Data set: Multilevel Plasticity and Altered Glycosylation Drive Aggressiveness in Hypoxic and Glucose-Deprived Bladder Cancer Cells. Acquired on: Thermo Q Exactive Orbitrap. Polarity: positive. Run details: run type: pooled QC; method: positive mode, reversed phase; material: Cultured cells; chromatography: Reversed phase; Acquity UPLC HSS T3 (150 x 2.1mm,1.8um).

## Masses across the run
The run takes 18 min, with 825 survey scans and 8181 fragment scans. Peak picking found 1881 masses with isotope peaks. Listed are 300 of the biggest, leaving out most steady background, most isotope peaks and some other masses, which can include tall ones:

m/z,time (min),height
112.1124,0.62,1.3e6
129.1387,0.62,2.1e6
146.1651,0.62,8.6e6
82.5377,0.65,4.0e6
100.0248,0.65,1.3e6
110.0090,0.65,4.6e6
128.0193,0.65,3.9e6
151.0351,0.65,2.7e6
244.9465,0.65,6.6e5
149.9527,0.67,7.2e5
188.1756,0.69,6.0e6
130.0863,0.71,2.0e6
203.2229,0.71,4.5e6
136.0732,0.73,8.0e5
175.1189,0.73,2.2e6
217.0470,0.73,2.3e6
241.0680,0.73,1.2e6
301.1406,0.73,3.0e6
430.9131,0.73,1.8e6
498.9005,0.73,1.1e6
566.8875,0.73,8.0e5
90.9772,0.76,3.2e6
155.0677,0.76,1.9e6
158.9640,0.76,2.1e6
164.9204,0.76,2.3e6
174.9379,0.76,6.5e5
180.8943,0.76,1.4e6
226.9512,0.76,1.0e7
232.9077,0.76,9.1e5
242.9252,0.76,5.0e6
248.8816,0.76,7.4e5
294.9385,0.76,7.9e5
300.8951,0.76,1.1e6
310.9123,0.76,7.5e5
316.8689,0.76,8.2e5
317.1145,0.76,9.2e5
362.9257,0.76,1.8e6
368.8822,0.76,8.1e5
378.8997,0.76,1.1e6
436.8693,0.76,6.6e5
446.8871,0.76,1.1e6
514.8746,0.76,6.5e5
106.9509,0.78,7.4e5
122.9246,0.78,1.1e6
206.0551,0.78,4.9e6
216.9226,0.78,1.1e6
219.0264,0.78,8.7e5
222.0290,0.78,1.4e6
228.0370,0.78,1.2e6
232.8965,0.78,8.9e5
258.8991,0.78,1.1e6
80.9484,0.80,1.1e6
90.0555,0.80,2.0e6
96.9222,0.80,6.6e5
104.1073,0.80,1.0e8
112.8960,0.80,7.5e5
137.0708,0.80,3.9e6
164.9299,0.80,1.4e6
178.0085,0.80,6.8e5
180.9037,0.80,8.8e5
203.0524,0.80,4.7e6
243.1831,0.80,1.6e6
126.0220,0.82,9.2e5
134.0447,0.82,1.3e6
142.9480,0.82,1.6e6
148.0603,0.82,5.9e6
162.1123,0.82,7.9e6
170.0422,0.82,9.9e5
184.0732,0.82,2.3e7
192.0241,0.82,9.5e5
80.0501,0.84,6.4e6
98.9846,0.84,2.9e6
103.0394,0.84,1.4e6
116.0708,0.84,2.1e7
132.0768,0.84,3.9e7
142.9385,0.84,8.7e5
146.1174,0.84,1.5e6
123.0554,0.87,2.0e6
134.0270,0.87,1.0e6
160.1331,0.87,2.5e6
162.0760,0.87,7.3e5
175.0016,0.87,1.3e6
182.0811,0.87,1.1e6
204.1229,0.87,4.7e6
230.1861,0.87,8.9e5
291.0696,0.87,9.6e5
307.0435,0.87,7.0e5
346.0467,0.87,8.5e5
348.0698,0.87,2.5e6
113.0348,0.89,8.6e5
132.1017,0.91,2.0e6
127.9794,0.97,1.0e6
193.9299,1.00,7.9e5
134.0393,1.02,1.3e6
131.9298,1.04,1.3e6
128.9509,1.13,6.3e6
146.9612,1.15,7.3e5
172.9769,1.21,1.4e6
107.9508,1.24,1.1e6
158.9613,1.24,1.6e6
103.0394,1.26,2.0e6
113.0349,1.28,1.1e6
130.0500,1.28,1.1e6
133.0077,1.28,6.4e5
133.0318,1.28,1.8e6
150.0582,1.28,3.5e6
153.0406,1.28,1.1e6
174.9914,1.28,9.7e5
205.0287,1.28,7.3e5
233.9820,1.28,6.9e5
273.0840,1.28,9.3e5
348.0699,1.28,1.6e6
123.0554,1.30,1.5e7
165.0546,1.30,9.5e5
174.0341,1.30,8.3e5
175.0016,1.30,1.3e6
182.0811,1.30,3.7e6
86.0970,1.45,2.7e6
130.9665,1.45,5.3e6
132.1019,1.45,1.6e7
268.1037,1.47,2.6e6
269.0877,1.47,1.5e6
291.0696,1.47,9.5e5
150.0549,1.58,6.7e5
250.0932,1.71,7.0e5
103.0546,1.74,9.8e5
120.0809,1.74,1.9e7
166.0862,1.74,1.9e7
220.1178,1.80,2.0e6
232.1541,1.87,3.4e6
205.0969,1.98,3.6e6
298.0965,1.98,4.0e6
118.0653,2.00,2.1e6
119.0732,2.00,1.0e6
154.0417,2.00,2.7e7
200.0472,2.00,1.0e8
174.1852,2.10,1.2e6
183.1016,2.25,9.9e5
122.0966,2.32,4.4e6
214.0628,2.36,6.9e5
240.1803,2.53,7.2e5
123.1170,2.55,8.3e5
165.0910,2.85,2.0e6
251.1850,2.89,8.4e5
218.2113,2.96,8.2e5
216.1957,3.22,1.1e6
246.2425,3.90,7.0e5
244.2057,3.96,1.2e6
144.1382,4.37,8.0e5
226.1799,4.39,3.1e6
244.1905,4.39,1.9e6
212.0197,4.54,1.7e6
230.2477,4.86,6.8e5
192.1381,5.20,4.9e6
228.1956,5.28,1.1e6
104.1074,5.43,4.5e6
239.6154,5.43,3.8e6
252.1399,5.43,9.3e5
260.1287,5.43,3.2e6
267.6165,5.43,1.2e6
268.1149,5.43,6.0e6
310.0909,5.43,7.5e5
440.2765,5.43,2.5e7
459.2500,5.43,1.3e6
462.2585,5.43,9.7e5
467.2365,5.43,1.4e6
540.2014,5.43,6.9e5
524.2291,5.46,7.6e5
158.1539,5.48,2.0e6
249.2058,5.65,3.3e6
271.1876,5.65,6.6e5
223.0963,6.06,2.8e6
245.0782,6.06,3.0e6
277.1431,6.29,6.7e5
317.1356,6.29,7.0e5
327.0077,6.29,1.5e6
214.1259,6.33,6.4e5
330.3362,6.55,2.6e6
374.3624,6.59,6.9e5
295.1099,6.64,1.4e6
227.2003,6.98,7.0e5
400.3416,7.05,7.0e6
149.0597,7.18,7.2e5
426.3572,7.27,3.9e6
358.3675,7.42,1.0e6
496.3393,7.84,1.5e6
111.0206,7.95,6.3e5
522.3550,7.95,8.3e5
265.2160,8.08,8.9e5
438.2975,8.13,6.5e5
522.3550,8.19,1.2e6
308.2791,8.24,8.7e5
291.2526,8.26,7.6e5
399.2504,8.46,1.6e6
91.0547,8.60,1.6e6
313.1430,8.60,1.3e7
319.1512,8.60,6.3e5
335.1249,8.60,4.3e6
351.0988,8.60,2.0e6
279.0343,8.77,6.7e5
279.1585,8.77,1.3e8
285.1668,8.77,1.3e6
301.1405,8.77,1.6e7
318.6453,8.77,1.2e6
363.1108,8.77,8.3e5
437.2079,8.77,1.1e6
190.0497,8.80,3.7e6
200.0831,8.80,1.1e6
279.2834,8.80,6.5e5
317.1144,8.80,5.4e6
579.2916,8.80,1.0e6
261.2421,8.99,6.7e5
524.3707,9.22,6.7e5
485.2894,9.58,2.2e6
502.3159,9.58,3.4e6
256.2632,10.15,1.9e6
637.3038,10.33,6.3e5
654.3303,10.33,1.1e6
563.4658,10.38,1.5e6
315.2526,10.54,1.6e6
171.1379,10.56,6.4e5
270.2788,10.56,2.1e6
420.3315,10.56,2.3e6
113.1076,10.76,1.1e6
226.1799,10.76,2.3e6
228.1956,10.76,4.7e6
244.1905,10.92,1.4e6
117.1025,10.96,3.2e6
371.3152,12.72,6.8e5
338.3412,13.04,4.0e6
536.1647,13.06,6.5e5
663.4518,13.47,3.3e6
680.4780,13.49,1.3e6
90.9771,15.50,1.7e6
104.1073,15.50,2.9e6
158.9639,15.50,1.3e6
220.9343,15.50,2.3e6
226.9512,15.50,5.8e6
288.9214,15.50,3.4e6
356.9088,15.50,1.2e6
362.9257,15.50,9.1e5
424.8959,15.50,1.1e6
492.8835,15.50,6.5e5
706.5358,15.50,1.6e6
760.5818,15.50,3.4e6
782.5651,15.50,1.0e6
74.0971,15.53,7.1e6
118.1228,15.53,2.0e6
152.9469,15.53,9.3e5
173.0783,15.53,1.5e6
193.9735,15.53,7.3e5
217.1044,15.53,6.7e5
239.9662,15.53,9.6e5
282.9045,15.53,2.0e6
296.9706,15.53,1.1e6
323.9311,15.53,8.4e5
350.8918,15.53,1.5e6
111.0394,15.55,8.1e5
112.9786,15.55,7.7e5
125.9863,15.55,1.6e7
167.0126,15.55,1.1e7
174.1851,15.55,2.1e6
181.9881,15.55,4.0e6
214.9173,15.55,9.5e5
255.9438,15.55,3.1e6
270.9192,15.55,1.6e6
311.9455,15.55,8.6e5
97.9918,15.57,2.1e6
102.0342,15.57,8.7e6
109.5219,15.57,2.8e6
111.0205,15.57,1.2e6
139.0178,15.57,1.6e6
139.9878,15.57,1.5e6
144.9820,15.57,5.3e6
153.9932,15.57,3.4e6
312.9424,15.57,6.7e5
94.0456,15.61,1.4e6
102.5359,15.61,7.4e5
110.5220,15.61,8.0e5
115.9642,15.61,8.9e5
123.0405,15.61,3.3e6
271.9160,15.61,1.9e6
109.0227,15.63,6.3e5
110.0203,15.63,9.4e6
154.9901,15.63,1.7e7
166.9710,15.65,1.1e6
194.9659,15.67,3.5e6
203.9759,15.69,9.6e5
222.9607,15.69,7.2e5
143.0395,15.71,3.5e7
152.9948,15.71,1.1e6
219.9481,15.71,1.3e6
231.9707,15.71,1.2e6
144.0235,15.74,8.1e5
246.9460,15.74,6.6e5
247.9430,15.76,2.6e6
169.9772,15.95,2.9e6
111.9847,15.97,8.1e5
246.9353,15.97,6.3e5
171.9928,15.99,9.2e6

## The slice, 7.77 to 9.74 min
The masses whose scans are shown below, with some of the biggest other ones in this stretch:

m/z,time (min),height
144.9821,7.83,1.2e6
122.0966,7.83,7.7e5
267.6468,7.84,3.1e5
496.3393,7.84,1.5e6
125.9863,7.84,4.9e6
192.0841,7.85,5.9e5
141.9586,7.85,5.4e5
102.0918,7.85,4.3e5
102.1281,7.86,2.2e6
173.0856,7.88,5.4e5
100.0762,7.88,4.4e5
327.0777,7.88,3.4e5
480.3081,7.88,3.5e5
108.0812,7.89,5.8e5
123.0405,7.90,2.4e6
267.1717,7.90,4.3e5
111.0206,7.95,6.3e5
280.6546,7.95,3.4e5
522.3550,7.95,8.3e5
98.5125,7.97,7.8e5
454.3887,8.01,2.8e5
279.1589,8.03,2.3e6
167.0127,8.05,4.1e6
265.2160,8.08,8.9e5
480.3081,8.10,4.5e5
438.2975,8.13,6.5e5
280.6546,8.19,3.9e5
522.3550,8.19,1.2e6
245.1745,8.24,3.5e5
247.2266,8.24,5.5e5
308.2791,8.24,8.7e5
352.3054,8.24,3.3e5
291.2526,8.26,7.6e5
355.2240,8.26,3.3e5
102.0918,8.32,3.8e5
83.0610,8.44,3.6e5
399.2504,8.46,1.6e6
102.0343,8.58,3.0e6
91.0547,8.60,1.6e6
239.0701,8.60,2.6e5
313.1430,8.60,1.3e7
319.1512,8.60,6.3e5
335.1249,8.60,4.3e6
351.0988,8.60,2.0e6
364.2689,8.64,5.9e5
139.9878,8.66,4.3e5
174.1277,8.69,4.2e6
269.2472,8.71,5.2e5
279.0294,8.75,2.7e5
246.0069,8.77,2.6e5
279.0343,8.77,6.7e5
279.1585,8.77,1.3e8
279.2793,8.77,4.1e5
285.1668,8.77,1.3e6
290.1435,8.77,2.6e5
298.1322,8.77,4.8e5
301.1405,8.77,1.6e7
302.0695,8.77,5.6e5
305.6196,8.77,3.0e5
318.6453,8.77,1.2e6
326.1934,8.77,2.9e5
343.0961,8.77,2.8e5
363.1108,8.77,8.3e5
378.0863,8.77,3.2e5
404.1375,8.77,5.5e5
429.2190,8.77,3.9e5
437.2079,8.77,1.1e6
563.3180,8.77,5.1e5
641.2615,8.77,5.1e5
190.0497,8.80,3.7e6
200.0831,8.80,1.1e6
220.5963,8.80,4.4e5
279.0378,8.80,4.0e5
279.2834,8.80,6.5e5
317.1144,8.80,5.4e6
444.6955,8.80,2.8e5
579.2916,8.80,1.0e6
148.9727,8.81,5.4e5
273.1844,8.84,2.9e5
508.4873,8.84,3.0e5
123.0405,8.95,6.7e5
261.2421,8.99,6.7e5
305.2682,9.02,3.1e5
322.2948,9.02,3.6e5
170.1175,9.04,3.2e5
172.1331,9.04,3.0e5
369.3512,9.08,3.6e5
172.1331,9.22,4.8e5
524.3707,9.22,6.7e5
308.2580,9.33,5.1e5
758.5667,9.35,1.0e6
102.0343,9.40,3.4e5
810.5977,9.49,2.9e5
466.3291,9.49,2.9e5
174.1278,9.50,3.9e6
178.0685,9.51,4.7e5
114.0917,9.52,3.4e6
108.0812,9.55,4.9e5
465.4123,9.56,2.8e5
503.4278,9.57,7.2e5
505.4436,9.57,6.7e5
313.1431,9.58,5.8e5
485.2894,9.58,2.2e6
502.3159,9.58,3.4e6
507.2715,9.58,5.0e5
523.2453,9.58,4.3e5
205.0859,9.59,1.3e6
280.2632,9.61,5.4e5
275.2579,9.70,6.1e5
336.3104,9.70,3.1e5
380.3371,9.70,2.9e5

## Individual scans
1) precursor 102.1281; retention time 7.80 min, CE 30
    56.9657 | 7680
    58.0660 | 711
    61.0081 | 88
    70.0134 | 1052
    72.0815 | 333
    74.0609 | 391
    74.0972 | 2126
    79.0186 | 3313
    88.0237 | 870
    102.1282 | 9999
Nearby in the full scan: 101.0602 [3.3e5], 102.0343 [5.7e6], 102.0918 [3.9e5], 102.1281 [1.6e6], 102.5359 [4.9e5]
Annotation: Ion formula probably C6H16N+. The call may need more than this one scan. The spectrum may be mixed.

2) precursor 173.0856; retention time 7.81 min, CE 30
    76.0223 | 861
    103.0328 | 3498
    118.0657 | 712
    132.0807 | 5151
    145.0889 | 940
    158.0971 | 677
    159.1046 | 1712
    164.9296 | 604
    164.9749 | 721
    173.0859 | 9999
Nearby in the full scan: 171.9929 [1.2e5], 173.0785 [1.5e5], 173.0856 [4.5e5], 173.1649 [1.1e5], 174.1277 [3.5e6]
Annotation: By mass alone: 118.0657 C8H8N+.

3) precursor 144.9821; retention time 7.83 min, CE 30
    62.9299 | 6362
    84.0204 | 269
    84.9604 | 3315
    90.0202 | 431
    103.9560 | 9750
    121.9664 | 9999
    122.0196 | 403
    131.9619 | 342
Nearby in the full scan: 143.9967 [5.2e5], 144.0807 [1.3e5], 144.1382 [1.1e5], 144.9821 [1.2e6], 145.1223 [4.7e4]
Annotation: Reads as inorganic or metal-containing ion. Confidence 0.80.

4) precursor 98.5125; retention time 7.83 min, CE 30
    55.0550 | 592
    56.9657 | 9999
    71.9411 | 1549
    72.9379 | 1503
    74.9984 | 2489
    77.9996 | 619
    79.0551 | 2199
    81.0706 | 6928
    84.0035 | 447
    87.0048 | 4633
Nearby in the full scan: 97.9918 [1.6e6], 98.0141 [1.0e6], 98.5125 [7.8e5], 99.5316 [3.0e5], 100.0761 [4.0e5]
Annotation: Unassigned. The spectrum may be mixed.

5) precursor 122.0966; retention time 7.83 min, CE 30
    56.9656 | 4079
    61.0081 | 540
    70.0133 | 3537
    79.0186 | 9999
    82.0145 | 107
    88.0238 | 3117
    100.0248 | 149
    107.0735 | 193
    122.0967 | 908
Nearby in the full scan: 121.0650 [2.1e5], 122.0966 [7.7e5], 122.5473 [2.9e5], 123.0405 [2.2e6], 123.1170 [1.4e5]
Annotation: Ion formula probably C8H12N+. The call may need more than this one scan. Some main peaks are unassigned, so the spectrum may be mixed.

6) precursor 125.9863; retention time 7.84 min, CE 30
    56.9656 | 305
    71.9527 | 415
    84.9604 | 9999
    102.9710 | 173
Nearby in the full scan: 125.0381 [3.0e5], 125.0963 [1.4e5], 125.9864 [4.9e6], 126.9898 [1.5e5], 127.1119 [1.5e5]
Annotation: Reads as inorganic or metal-containing ion. Confidence 0.65.

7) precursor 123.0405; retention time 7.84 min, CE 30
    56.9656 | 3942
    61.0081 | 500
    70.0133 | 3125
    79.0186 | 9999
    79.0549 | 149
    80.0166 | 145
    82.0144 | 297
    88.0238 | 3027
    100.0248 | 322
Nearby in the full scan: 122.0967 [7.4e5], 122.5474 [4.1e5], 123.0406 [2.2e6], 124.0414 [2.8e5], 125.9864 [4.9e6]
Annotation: Likely magnesium adduct ion: MgC4H7N2O+. Confidence 0.75.

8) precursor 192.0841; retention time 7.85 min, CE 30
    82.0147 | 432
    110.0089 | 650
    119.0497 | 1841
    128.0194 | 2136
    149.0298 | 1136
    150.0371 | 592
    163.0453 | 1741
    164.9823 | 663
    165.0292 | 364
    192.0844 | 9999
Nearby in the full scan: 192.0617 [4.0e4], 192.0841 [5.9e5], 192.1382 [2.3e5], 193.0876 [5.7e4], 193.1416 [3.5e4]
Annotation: Ion formula probably C11H14NS+. The call may need more than this one scan.

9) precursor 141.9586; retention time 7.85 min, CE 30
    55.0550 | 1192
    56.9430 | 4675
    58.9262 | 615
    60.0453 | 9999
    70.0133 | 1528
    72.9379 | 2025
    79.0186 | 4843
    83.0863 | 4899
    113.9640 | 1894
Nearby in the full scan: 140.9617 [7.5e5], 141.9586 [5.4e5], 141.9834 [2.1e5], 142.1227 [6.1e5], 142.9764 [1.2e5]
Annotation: Reads as inorganic or metal-containing ion. This scan alone may not settle the call. Confidence 0.78. The spectrum may be mixed.

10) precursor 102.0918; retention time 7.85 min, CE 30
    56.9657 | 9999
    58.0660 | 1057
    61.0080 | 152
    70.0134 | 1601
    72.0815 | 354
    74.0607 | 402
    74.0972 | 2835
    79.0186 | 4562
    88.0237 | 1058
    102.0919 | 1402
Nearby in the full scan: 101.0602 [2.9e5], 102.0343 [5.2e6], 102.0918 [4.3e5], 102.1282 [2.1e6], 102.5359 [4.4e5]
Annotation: Ion formula probably C5H12NO+. Another ion of the same compound would help confirm this. The spectrum may be mixed.

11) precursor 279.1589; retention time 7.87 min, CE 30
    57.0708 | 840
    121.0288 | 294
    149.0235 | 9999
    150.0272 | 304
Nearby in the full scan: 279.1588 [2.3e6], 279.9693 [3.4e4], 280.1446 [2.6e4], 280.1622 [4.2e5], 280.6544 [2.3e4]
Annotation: Tentatively Dibutyl phthalate, CCCCOC(=O)c1ccccc1C(=O)OCCCC or a related isomer (C16H22O4, [M+H]+). Confidence 0.68. Likely class: Benzene and substituted derivatives.
Annotated peaks: m/z 149.0235 C8H5O3+; m/z 57.0708 C4H9+

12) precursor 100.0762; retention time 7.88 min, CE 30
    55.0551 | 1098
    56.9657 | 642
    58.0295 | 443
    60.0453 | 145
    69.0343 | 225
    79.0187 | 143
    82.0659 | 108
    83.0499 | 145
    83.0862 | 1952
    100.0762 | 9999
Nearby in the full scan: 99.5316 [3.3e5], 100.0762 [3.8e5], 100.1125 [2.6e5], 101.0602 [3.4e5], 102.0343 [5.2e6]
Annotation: Ion formula probably C5H10NO+. The spectrum may be mixed.

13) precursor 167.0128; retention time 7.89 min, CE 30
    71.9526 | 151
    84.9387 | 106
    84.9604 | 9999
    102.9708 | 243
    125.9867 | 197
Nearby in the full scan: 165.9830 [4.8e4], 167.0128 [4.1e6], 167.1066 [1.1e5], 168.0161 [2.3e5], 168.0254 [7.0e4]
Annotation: Reads as inorganic or metal-containing ion. Confidence 0.80.

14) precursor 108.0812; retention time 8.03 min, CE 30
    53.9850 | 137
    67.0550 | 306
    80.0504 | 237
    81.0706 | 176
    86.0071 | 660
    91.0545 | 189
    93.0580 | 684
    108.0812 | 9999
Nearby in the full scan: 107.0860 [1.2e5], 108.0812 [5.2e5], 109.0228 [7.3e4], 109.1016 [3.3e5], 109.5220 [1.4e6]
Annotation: Ion formula probably C7H10N+. Confidence 0.78.
Annotated peaks: m/z 108.0812 C7H10N+ (precursor); m/z 93.0580 C6H7N+•; m/z 91.0545 C7H7+; m/z 81.0706 C6H9+; m/z 80.0504 C5H6N+; m/z 67.0550 C5H7+

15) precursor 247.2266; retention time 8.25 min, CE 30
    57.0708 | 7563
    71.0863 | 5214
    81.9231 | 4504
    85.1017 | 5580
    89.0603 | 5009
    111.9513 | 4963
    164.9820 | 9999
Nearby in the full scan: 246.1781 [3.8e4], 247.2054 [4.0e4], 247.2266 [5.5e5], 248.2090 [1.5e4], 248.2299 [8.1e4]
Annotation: C14H31O3+; most likely C14H30O3 as [M+H]+. No structure assigned. Confidence 0.85.
Annotated peaks: m/z 85.1017 C6H13+; m/z 71.0863 C5H11+; m/z 57.0708 C4H9+
Candidates for C14H30O3 [M+H]+, with the chance of each: 2-(2-decoxyethoxy)ethanol, CCCCCCCCCCOCCOCCO: 0.43; 2-[2-(7-methylnonoxy)ethoxy]ethanol, CCC(C)CCCCCCOCCOCCO: 0.05; other: 0.52

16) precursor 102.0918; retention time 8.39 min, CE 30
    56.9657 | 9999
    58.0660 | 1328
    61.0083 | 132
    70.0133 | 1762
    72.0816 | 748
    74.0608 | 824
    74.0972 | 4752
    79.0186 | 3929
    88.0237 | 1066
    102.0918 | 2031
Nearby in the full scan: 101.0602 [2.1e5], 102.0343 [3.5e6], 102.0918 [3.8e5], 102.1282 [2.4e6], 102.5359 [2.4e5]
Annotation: Ion formula probably C5H12NO+. Possibly formed in the source. The spectrum may be mixed.

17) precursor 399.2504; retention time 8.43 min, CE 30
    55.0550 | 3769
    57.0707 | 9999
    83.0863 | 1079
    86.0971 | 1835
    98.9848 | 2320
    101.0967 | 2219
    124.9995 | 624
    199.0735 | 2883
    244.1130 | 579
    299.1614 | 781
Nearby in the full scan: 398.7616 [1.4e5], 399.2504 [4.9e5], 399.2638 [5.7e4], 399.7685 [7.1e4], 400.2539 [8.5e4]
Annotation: By mass alone: 101.0967 C6H13O+, 86.0971 C5H12N+, 83.0863 C6H11+, 57.0707 C4H9+, 55.0550 C4H7+. Commonly read as 86.0971 (leucine or isoleucine immonium), though other structures fit.

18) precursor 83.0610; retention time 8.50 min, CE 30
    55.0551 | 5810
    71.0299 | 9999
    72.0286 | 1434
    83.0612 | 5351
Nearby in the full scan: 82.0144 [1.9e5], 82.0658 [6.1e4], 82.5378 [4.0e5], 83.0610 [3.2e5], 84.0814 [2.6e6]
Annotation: Ion formula probably C4H7N2+. The spectrum may be mixed.

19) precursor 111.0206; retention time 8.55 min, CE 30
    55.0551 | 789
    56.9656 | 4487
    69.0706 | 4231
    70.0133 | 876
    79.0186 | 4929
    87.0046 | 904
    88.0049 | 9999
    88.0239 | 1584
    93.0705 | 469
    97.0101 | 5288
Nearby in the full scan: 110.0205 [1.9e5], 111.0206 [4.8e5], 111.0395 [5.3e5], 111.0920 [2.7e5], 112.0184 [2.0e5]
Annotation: No annotation. The spectrum may be mixed.

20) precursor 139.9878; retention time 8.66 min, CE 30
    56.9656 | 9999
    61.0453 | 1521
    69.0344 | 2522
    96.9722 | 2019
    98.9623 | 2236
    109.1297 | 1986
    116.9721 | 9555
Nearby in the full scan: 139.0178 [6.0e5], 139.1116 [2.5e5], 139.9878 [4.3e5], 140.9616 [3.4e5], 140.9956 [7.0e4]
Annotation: Reads as inorganic or metal-containing ion. Confidence 0.80.

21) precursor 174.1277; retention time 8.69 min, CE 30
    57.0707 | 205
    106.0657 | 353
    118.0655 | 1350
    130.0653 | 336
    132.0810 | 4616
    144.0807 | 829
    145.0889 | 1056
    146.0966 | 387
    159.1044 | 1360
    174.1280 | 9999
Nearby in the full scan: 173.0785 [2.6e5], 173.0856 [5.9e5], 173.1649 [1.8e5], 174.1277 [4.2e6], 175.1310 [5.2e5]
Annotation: [M+H]+ of C12H15N, probably 2,2,4-Trimethyl-1,2-dihydroquinoline, CC1=CC(C)(C)Nc2ccccc21. Confidence 0.87. Likely class: Quinolines and derivatives.
Annotated peaks: m/z 174.1280 C12H16N+ (precursor); m/z 159.1044 C11H13N+•; m/z 146.0966 C10H12N+; m/z 145.0889 C10H11N+•; m/z 144.0807 C10H10N+; m/z 132.0810 C9H10N+; m/z 130.0653 C9H8N+; m/z 118.0655 C8H8N+; m/z 106.0657 C7H8N+; m/z 57.0707 C4H9+
Candidates for C12H15N [M+H]+, with the chance of each: 2,2,4-Trimethyl-1,2-dihydroquinoline, CC1=CC(C)(C)Nc2ccccc21: 0.87; other: 0.13

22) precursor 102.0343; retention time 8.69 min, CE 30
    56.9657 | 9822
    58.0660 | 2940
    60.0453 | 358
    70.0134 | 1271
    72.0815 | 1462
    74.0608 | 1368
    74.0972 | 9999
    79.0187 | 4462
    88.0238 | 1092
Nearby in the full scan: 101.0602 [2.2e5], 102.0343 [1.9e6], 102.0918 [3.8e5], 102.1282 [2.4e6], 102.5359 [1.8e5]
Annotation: Not annotated. The spectrum may be mixed.

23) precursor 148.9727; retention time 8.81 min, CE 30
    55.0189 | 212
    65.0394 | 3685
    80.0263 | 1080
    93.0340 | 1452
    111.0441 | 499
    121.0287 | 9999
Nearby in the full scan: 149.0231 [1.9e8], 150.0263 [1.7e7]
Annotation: Unknown. The spectrum may be mixed.

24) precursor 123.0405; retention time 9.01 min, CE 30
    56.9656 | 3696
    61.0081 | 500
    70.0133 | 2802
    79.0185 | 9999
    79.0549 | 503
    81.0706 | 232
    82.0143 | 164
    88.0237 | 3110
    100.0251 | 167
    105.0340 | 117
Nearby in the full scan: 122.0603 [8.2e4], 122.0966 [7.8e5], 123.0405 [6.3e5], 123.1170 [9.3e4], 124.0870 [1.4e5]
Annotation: Likely magnesium adduct ion: MgC4H7N2O+. Confidence 0.75.

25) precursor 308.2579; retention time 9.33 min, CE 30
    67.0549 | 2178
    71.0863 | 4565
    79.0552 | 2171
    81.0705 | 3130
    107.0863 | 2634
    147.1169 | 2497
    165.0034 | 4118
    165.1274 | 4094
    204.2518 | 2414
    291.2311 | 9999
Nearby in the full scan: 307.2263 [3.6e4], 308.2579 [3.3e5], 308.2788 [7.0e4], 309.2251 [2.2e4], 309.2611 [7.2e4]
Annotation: Ion formula probably C19H34NO2+. Confidence 0.84.
Annotated peaks: m/z 165.1274 C11H17O+; m/z 147.1169 C11H15+; m/z 107.0863 C8H11+; m/z 81.0705 C6H9+; m/z 79.0552 C6H7+; m/z 71.0863 C5H11+; m/z 67.0549 C5H7+

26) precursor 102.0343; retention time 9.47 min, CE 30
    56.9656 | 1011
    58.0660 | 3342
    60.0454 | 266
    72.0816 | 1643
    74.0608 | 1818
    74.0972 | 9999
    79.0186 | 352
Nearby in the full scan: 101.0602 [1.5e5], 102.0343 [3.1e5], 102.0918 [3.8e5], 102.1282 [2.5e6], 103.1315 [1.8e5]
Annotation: Unknown. The spectrum may be mixed.

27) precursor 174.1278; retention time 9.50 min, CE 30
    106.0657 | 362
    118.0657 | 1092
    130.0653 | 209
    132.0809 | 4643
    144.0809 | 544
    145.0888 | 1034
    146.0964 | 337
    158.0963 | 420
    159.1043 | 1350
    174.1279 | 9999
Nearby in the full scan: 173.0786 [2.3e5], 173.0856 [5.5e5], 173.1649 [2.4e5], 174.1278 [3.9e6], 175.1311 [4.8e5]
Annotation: [M+H]+ of C12H15N, probably 2,2,4-Trimethyl-1,2-dihydroquinoline, CC1=CC(C)(C)Nc2ccccc21. Confidence 0.87. Likely class: Quinolines and derivatives.
Annotated peaks: m/z 174.1279 C12H16N+ (precursor); m/z 159.1043 C11H13N+•; m/z 158.0963 C11H12N+; m/z 146.0964 C10H12N+; m/z 145.0888 C10H11N+•; m/z 144.0809 C10H10N+; m/z 132.0809 C9H10N+; m/z 130.0653 C9H8N+; m/z 118.0657 C8H8N+; m/z 106.0657 C7H8N+
Candidates for C12H15N [M+H]+, with the chance of each: 2,2,4-Trimethyl-1,2-dihydroquinoline, CC1=CC(C)(C)Nc2ccccc21: 0.87; other: 0.13

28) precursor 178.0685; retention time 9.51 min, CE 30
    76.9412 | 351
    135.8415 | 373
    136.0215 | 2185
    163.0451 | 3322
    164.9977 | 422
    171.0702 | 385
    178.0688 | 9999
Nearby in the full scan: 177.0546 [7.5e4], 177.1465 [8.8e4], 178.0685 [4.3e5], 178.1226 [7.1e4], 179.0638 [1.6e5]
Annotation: The ion is C10H12NS+. Confidence 0.98.
Annotated peaks: m/z 178.0688 C10H12NS+ (precursor); m/z 163.0451 C9H9NS+•; m/z 136.0215 C7H6NS+

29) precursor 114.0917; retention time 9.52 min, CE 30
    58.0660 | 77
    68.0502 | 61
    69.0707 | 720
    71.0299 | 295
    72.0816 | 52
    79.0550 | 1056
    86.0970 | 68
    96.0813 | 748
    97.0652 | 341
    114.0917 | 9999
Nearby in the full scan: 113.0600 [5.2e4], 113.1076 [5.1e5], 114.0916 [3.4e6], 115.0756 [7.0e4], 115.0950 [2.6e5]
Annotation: The ion is C6H12NO+. Confidence 1.00.
Annotated peaks: m/z 114.0917 C6H12NO+ (precursor); m/z 97.0652 C6H9O+; m/z 96.0813 C6H10N+; m/z 86.0970 C5H12N+; m/z 79.0550 C6H7+; m/z 72.0816 C4H10N+; m/z 69.0707 C5H9+; m/z 68.0502 C4H6N+; m/z 58.0660 C3H8N+

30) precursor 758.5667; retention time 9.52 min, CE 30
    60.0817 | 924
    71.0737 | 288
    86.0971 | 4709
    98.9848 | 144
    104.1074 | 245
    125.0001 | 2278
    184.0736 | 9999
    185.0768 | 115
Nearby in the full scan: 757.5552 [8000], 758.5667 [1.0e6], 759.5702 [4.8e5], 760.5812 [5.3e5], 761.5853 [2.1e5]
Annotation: Lipid: PC 34:2 (C42H80NO8P, [M+H]+).
Annotated peaks: m/z 184.0736 C5H15NO4P+; m/z 125.0001 C2H6O4P+; m/z 86.0971 C5H12N+; m/z 60.0817 C3H10N+

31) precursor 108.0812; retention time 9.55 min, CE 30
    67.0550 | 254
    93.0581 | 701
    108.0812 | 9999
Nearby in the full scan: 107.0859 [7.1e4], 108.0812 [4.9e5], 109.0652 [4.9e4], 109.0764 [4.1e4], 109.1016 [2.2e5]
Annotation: The ion is C7H10N+. Confidence 0.91.
Annotated peaks: m/z 108.0812 C7H10N+ (precursor); m/z 93.0581 C6H7N+•; m/z 67.0550 C5H7+

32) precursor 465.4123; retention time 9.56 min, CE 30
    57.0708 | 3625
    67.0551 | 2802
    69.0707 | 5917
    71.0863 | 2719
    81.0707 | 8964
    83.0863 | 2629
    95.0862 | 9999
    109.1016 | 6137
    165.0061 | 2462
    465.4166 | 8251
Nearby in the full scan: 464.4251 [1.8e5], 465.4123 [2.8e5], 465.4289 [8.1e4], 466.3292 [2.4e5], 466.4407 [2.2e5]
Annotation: Tentative formulas, best first: C30H57OS+, score 0.18. By mass alone: 109.1016 C8H13+, 95.0862 C7H11+, 83.0863 C6H11+, 81.0707 C6H9+, 71.0863 C5H11+, 69.0707 C5H9+, 67.0551 C5H7+, 57.0708 C4H9+.

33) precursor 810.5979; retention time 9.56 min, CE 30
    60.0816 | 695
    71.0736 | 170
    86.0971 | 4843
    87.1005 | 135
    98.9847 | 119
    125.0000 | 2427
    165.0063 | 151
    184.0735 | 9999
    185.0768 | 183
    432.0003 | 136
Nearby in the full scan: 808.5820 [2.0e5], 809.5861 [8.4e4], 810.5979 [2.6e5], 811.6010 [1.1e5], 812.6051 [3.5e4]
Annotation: PC 38:4, C46H84NO8P, [M+H]+; phosphatidylcholine by its class-specific fragments.
Annotated peaks: m/z 184.0735 C5H15NO4P+; m/z 125.0000 C2H6O4P+; m/z 86.0971 C5H12N+; m/z 60.0816 C3H10N+

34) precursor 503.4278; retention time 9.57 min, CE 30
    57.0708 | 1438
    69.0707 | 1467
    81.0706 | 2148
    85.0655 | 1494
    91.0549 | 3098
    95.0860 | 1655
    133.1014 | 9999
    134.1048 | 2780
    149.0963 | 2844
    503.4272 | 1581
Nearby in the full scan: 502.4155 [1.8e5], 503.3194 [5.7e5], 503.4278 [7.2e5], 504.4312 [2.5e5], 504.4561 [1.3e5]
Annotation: By mass alone: 133.1014 C10H13+, 95.0860 C7H11+, 91.0549 C7H7+, 85.0655 C5H9O+, 81.0706 C6H9+, 69.0707 C5H9+, 57.0708 C4H9+. Commonly read as 91.0549 (benzyl or tropylium), though other structures fit.

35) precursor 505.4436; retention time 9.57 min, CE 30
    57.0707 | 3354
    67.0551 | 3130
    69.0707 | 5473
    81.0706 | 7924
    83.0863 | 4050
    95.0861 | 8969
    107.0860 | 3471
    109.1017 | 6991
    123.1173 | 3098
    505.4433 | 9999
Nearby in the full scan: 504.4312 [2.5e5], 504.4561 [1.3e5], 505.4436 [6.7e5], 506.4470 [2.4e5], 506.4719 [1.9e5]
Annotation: Tentative formulas, best first: C29H61O6+, score 0.20; C33H61OS+, score 0.12. By mass alone: 123.1173 C9H15+, 109.1017 C8H13+, 107.0860 C8H11+, 95.0861 C7H11+, 83.0863 C6H11+, 81.0706 C6H9+, 69.0707 C5H9+, 67.0551 C5H7+, 57.0707 C4H9+.

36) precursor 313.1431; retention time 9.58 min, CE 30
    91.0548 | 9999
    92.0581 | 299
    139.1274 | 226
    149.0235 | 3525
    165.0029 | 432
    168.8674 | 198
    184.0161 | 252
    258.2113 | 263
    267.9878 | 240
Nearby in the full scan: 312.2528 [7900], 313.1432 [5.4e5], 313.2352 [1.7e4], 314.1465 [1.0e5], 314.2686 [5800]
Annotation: [M+H]+ of C19H20O4: Benzyl butyl phthalate, CCCCOC(=O)c1ccccc1C(=O)OCc1ccccc1, or an isomer much like it. Confidence 0.95. Likely class: Benzene and substituted derivatives.
Annotated peaks: m/z 149.0235 C8H5O3+; m/z 91.0548 C7H7+

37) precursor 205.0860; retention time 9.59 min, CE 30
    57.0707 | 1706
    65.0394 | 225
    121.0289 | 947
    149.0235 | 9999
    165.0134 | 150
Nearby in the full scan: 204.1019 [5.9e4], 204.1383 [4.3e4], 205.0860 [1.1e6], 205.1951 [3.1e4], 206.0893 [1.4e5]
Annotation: The ion is C12H13O3+. Confidence 1.00.
Annotated peaks: m/z 149.0235 C8H5O3+; m/z 121.0289 C7H5O2+; m/z 57.0707 C4H9+

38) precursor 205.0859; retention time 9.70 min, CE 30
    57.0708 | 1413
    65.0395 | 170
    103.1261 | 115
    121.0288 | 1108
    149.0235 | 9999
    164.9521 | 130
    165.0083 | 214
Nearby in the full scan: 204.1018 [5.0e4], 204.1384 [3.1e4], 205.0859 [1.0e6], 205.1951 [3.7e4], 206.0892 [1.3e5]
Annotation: The ion is C12H13O3+. Confidence 1.00. Likely class: Benzene and substituted derivatives.
Annotated peaks: m/z 149.0235 C8H5O3+; m/z 121.0288 C7H5O2+; m/z 57.0708 C4H9+

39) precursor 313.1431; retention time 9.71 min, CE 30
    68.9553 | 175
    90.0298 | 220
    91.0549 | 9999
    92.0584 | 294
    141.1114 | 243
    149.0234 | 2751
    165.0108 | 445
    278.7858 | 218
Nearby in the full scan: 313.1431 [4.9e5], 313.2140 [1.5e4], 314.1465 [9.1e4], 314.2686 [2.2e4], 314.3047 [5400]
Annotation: [M+H]+ of C19H20O4: Benzyl butyl phthalate, CCCCOC(=O)c1ccccc1C(=O)OCc1ccccc1, or an isomer much like it. Confidence 0.95. Likely class: Benzene and substituted derivatives.
Annotated peaks: m/z 149.0234 C8H5O3+; m/z 91.0549 C7H7+

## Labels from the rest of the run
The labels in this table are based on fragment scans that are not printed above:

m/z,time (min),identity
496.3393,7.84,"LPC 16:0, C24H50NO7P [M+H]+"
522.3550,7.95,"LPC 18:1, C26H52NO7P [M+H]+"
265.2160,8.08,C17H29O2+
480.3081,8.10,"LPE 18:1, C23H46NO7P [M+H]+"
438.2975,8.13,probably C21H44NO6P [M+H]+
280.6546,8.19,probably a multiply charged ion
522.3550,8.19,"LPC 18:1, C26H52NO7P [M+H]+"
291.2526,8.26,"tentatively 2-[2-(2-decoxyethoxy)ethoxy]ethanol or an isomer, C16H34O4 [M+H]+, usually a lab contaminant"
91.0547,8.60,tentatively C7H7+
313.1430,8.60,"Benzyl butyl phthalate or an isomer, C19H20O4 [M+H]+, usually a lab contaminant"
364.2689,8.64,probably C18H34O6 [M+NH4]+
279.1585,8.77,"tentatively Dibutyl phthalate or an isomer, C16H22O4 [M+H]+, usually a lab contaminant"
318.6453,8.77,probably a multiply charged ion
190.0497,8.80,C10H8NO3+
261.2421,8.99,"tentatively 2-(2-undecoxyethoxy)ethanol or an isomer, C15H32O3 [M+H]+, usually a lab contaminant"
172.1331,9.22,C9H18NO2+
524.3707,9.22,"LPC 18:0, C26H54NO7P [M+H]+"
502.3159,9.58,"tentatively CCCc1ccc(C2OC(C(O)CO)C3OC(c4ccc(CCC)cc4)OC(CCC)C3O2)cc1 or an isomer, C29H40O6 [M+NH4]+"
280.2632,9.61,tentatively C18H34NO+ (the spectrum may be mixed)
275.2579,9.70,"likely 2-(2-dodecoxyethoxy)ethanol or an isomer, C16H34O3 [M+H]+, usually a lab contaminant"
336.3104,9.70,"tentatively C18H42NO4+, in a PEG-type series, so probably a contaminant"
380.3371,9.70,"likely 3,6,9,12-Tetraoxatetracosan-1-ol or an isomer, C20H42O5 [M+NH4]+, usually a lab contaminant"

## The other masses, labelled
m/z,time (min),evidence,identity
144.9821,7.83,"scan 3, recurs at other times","probably an inorganic or metal-containing ion (perhaps background, or a peak's tail)"
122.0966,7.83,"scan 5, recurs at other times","tentatively C8H12N+ (the spectrum may be mixed) (perhaps background, or a peak's tail)"
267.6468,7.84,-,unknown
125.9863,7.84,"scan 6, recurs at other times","probably an inorganic or metal-containing ion (perhaps background, or a peak's tail)"
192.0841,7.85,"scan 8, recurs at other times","tentatively C11H14NS+ (perhaps background, or a peak's tail)"
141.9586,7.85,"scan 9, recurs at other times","probably an inorganic or metal-containing ion (perhaps background, or a peak's tail)"
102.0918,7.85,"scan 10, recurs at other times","tentatively C5H12NO+ (the spectrum may be mixed) (perhaps background, or a peak's tail)"
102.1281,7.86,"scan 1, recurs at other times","tentatively C6H16N+ (the spectrum may be mixed) (perhaps background, or a peak's tail)"
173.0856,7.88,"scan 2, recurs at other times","unknown (perhaps background, or a peak's tail)"
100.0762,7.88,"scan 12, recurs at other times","tentatively C5H10NO+ (the spectrum may be mixed) (perhaps background, or a peak's tail)"
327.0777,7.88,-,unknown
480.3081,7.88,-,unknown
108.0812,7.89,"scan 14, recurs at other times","tentatively C7H10N+ (perhaps background, or a peak's tail)"
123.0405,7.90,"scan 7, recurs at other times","probably a magnesium adduct ion (perhaps background, or a peak's tail)"
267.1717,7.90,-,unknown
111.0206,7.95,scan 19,unknown
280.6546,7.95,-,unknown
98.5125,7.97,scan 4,unknown
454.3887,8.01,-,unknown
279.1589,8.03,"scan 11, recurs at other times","tentatively Dibutyl phthalate or an isomer, C16H22O4 [M+H]+, usually a lab contaminant (perhaps background, or a peak's tail)"
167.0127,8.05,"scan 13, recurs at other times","probably an inorganic or metal-containing ion (perhaps background, or a peak's tail)"
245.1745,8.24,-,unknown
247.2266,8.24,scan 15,probably C14H30O3 [M+H]+
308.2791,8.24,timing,"probably [M+NH4]+ of the molecule that gives 291.2526 (tentatively 2-[2-(2-decoxyethoxy)ethoxy]ethanol or an isomer), usually a lab contaminant"
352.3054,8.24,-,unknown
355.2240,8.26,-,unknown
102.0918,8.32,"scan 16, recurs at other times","tentatively C5H12NO+ (the spectrum may be mixed) (perhaps background, or a peak's tail)"
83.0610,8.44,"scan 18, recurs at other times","tentatively C4H7N2+ (the spectrum may be mixed) (perhaps background, or a peak's tail)"
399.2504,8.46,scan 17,unknown
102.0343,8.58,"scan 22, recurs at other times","unknown (perhaps background, or a peak's tail)"
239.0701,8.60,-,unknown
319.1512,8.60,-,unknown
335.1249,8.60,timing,"probably [M+Na]+ of the molecule that gives 313.1430 (Benzyl butyl phthalate or an isomer), usually a lab contaminant"
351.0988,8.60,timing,"probably [M+K]+ of the molecule that gives 313.1430 (Benzyl butyl phthalate or an isomer), usually a lab contaminant"
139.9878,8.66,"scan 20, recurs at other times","probably an inorganic or metal-containing ion (perhaps background, or a peak's tail)"
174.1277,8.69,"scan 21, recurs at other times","likely 2,2,4-Trimethyl-1,2-dihydroquinoline, C12H15N [M+H]+, usually a lab contaminant (perhaps background, or a peak's tail)"
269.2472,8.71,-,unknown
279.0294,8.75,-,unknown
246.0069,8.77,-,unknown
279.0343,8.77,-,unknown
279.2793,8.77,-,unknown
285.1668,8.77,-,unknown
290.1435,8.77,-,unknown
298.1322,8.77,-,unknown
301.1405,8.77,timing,"probably [M+Na]+ of the molecule that gives 279.1585 (tentatively Dibutyl phthalate or an isomer), usually a lab contaminant"
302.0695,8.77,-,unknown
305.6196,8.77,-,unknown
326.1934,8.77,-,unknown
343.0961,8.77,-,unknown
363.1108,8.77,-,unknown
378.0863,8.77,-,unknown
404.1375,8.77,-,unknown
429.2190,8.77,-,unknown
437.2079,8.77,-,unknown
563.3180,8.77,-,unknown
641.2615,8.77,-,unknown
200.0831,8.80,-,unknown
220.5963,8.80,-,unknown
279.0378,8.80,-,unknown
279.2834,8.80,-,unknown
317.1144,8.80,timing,"probably [M+K]+ of the molecule that gives 279.1585 (tentatively Dibutyl phthalate or an isomer), usually a lab contaminant"
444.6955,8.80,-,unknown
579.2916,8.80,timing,"probably [2M+Na]+ of the molecule that gives 279.1585 (tentatively Dibutyl phthalate or an isomer), usually a lab contaminant"
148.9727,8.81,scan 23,unknown
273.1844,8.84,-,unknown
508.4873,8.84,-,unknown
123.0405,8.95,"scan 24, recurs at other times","probably a magnesium adduct ion (perhaps background, or a peak's tail)"
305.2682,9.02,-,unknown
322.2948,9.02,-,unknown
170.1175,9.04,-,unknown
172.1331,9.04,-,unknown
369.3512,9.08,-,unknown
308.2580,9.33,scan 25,tentatively C19H34NO2+
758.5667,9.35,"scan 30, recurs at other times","PC 34:2, C42H80NO8P [M+H]+ (perhaps background, or a peak's tail)"
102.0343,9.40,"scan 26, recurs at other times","unknown (perhaps background, or a peak's tail)"
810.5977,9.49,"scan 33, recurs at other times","PC 38:4, C46H84NO8P [M+H]+ (perhaps background, or a peak's tail)"
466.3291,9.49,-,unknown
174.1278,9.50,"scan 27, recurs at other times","likely 2,2,4-Trimethyl-1,2-dihydroquinoline, C12H15N [M+H]+, usually a lab contaminant (perhaps background, or a peak's tail)"
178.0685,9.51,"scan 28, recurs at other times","C10H12NS+ (perhaps background, or a peak's tail)"
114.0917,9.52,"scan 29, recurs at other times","C6H12NO+ (perhaps background, or a peak's tail)"
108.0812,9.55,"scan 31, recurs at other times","C7H10N+ (perhaps background, or a peak's tail)"
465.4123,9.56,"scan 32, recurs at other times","unknown (perhaps background, or a peak's tail)"
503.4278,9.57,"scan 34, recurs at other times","unknown (perhaps background, or a peak's tail)"
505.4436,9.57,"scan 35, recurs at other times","unknown (perhaps background, or a peak's tail)"
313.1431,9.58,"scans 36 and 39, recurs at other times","Benzyl butyl phthalate or an isomer, C19H20O4 [M+H]+, usually a lab contaminant (perhaps background, or a peak's tail)"
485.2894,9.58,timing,probably [M+H]+ of the molecule that gives 502.3159 (C29H40O6)
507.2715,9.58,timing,probably [M+Na]+ of the molecule that gives 502.3159 (C29H40O6)
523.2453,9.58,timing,probably [M+K]+ of the molecule that gives 502.3159 (C29H40O6)
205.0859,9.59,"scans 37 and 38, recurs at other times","C12H13O3+ (perhaps background, or a peak's tail)"

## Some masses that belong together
- At 8.26 min, 2 masses probably come from one molecule, tentatively 2-[2-(2-decoxyethoxy)ethoxy]ethanol or an isomer (C16H34O4), usually a lab contaminant: 291.2526 [M+H]+ and 308.2791 [M+NH4]+.
- At 8.60 min, 3 masses probably come from one molecule, Benzyl butyl phthalate or an isomer (C19H20O4), usually a lab contaminant: 313.1430 [M+H]+, 335.1249 [M+Na]+ and 351.0988 [M+K]+.
- At 8.77 min, 4 masses probably come from one molecule, tentatively Dibutyl phthalate or an isomer (C16H22O4), usually a lab contaminant: 279.1585 [M+H]+, 301.1405 [M+Na]+, 317.1144 [M+K]+ and 579.2916 [2M+Na]+.
- At 9.58 min, 4 masses probably come from one molecule, tentatively CCCc1ccc(C2OC(C(O)CO)C3OC(c4ccc(CCC)cc4)OC(CCC)C3O2)cc1 or an isomer (C29H40O6): 502.3159 [M+NH4]+, 485.2894 [M+H]+, 507.2715 [M+Na]+ and 523.2453 [M+K]+.